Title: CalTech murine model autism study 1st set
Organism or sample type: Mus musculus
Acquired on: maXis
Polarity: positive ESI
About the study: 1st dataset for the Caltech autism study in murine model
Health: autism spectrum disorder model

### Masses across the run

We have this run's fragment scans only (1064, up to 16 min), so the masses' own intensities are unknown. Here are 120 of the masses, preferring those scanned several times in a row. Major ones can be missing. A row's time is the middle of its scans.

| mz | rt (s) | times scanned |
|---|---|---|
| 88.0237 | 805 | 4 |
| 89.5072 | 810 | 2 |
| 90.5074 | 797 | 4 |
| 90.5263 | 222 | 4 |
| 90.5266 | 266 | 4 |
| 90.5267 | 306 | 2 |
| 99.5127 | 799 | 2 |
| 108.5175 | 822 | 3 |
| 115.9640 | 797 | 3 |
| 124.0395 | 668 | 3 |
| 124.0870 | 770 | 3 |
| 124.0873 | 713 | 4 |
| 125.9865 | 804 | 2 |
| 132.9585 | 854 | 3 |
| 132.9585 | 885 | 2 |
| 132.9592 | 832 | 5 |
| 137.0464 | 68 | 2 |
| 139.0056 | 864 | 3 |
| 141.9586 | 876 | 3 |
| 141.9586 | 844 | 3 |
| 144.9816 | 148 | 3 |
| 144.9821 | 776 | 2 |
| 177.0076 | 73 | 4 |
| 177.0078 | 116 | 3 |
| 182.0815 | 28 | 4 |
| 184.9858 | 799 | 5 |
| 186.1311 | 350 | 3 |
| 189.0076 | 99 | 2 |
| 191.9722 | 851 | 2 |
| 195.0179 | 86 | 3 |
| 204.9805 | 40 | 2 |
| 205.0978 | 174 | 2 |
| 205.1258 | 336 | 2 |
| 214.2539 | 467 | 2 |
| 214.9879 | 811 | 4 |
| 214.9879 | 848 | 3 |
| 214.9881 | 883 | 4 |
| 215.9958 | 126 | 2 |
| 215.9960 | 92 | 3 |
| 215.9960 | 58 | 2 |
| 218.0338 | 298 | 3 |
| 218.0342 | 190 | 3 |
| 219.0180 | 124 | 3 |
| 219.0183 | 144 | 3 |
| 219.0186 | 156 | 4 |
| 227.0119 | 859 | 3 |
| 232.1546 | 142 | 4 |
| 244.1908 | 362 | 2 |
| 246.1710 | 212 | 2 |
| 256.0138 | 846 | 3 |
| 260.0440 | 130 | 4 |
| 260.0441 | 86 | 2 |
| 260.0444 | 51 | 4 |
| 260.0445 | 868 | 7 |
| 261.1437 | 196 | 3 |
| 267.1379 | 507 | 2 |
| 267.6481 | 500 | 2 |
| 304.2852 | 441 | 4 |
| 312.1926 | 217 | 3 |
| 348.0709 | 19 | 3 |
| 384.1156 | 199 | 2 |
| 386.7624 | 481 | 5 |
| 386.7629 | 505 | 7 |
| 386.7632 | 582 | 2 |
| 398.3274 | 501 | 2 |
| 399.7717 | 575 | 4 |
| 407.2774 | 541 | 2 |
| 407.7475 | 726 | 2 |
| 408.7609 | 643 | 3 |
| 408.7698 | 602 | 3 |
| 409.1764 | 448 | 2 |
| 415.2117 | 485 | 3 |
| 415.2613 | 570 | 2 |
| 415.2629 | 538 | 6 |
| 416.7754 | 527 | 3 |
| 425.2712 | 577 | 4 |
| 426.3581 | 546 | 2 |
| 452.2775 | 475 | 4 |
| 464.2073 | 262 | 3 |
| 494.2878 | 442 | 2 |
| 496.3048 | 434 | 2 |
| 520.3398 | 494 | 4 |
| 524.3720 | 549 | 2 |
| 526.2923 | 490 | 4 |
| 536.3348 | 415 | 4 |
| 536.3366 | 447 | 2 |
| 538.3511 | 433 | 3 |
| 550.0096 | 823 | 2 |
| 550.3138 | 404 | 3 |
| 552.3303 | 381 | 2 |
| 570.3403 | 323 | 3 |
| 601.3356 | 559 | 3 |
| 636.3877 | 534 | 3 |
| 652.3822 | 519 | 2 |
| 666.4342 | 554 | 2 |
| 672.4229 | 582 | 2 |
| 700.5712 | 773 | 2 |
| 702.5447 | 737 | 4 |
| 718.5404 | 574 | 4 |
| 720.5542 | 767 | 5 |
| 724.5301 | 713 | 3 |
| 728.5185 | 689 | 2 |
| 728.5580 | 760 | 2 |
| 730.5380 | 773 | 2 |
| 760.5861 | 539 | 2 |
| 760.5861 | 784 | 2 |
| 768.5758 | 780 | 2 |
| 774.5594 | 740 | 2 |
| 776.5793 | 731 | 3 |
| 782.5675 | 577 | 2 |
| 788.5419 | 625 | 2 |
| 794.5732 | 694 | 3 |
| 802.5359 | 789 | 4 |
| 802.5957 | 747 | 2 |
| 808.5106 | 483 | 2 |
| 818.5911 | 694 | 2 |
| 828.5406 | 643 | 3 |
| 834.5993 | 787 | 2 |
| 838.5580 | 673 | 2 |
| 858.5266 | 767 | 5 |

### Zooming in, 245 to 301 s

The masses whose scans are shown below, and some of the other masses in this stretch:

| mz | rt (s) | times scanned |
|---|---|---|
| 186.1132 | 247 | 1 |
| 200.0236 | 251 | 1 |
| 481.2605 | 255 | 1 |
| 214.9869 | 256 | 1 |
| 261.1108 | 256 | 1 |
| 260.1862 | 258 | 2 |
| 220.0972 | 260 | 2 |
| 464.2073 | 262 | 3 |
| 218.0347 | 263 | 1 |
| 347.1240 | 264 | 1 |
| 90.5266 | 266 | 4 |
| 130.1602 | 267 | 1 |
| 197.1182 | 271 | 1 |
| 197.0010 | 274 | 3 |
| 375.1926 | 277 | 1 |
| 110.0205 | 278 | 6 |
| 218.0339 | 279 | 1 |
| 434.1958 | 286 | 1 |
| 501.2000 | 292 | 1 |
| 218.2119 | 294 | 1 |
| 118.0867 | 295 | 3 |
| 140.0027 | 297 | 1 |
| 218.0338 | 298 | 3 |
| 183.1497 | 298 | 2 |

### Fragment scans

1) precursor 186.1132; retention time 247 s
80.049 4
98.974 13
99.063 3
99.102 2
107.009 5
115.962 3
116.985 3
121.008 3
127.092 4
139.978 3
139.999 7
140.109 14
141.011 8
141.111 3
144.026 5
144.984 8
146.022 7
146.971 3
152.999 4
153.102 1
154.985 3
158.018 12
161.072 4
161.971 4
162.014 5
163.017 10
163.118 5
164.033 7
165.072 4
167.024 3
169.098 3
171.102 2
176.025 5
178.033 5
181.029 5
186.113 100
Ion formula probably C9H16NO3+. A better scan would help confirm this.

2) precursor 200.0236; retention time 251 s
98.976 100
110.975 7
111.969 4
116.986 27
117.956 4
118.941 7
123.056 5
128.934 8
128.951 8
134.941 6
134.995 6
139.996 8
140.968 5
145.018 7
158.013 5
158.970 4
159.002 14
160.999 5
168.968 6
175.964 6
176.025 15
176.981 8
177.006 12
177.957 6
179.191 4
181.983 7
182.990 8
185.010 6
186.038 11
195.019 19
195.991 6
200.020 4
Reads as calcium adduct ion (CaC6H10NO4+). A better scan would help confirm this. (p = 0.95)

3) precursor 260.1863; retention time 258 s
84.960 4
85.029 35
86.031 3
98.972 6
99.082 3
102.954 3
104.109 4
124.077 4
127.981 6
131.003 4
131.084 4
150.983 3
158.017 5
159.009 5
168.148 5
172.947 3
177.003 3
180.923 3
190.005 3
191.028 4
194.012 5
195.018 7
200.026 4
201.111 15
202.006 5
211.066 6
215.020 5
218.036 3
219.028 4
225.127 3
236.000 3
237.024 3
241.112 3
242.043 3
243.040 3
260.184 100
Ion formula probably C13H26NO4+.

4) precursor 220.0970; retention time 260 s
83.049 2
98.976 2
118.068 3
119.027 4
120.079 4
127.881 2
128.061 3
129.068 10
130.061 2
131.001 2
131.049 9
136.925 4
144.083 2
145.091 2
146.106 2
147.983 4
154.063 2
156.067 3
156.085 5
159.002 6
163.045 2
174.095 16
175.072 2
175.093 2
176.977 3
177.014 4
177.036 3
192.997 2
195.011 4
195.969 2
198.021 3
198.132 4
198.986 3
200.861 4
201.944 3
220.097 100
Ion formula C12H14NO3+; adduct and structure open.

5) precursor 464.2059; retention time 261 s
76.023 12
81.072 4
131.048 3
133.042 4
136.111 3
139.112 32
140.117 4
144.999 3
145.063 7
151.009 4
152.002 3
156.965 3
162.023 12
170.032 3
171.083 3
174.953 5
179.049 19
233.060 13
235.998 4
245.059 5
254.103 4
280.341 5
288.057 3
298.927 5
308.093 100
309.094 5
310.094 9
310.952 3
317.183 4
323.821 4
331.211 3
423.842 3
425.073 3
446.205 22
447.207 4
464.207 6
[M+H]+ of C19H33N3O8S; probably 4-hydroxynonenal glutathione, CCCCCC(O)C(CC=O)SCC(NC(=O)CCC(N)C(=O)O)C(=O)NCC(=O)O or a near isomer. (p = 0.77). Class: Carboxylic acids and derivatives.
Peak formulas, by exact mass:
  133.042: C4H9N2OS+
  139.112: C9H15O+
  162.023: C5H8NO3S+
  310.094: C11H20NO7S+
  464.207: C19H34N3O8S+ (precursor)

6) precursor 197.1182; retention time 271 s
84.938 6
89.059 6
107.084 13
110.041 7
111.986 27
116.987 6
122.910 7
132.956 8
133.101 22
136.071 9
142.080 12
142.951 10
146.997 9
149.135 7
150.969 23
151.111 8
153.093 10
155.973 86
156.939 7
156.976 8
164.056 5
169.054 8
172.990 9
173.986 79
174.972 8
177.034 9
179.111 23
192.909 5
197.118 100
Ion formula probably C11H17O3+. A better scan would help confirm this. Much of the strong signal is not assigned to this ion.

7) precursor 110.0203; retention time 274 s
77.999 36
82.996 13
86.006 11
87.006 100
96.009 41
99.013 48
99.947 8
Likely inorganic or metal-containing ion. A better scan would help confirm this. (p = 0.88)

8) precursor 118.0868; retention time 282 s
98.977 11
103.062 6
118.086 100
Ion formula probably C5H12NO2+. A better scan would help confirm this.

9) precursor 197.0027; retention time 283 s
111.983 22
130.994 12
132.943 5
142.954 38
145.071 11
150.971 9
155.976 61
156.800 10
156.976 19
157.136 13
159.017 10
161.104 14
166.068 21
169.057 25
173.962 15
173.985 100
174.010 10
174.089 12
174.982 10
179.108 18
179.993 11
Ion formula probably C7H5N2O3S+. A better scan would help confirm this. Much of the strong signal is not assigned to this ion.

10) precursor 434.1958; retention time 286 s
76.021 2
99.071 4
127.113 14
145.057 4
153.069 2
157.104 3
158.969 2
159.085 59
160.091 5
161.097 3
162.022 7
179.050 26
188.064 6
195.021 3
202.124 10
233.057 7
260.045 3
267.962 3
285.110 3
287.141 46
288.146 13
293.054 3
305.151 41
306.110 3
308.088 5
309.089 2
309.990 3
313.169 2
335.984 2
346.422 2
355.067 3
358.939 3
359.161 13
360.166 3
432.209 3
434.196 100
Ion C18H32N3O7S+, likely [M+H]+ of C18H31N3O7S; structure open. (p = 0.93). Class: Carboxylic acids and derivatives.
Ranked candidates for C18H31N3O7S [M+H]+:
  CCCCCC(=O)CCSCC(NC(=O)CCC(N)C(=O)O)C(=O)NCC(=O)O (in silico): 0.19
  not listed: 0.81
Peak formulas, by exact mass:
  157.104: C9H17S+
  162.022: C5H8NO3S+
  179.050: C8H9N3S+•
  188.064: C12H12S+•
  202.124: C10H20NOS+
  233.057: C8H13N2O4S+
  287.141: C13H23N2O3S+
  305.151: C13H25N2O4S+
  306.110: C11H20N3O5S+
  308.088: C10H18N3O6S+
  359.161: C16H27N2O5S+
  434.196: C18H32N3O7S+ (precursor)

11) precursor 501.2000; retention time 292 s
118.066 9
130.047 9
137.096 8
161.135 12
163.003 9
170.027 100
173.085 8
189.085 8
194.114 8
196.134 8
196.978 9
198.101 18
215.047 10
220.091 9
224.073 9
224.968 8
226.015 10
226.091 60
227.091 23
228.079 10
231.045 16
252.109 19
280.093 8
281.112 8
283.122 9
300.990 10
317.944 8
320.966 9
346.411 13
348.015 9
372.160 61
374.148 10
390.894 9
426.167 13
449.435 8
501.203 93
Neutral losses: C2H5NO2 to 426.167. Formula: undetermined. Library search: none.

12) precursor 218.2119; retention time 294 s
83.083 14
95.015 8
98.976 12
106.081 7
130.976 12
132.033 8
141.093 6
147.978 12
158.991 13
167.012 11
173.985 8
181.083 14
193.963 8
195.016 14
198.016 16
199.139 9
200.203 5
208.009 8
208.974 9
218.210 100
Ion formula probably C12H28NO2+. A better scan would help confirm this.

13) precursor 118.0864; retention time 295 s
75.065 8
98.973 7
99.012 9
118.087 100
Ion formula probably C5H12NO2+.

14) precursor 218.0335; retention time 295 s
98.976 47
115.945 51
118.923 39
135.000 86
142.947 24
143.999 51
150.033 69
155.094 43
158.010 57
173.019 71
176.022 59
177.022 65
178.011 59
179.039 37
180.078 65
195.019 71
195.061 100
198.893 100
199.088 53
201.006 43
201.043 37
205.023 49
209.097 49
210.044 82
Neutral losses: NH3 to 201.006, C2H2O to 176.022. Formula: undetermined. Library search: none.

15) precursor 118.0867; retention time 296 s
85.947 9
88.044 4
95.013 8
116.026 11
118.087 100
Ion formula probably C5H12NO2+.

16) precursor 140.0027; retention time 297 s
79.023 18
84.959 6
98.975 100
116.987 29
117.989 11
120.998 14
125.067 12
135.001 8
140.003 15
Likely inorganic or metal-containing ion. (p = 0.80)

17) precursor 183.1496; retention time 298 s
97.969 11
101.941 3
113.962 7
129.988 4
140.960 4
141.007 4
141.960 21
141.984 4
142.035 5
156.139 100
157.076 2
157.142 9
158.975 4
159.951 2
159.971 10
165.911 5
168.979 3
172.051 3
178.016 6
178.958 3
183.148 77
Ion C10H19N2O+, likely [M+H]+ of C10H18N2O; structure open. A better scan would help confirm this. (p = 0.91).
Peak formulas, by exact mass:
  156.139: C9H18NO+
  183.148: C10H19N2O+ (precursor)

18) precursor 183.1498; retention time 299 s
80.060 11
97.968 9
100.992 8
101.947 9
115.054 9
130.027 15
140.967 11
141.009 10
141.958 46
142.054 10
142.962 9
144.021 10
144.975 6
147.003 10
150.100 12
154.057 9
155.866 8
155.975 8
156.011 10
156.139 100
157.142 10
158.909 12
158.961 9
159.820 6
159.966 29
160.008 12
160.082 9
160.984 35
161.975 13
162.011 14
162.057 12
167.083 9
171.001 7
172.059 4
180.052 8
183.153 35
Ion formula C10H19N2O+; adduct and structure open. A better scan would help confirm this. Much of the strong signal is not assigned to this ion.

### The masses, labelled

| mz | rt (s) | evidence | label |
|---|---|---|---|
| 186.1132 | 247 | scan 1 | tentatively C9H16NO3+ |
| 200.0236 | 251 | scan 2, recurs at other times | probably a calcium adduct ion (perhaps background, or a peak's tail) |
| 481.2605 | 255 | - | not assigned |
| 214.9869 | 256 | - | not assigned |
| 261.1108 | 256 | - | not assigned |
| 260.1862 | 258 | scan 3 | tentatively C13H26NO4+ |
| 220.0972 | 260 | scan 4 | probably C12H14NO3+ |
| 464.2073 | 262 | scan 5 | likely 4-hydroxynonenal glutathione or an isomer, C19H33N3O8S [M+H]+ |
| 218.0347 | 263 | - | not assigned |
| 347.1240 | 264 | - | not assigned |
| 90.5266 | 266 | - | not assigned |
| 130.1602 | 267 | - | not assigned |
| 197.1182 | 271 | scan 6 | tentatively C11H17O3+ (the spectrum may be mixed) |
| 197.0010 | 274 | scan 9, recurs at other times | tentatively C7H5N2O3S+ (the spectrum may be mixed) (perhaps background, or a peak's tail) |
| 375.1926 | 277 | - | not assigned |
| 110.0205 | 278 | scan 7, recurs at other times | probably an inorganic or metal-containing ion (perhaps background, or a peak's tail) |
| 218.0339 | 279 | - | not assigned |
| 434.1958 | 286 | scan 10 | probably C18H31N3O7S [M+H]+ |
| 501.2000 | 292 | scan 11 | not assigned |
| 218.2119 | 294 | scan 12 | tentatively C12H28NO2+ |
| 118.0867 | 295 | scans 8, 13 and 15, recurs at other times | tentatively C5H12NO2+ (perhaps background, or a peak's tail) |
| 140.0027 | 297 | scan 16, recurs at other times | probably an inorganic or metal-containing ion (perhaps background, or a peak's tail) |
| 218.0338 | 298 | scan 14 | not assigned |
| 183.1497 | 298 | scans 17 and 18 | probably C10H18N2O [M+H]+ |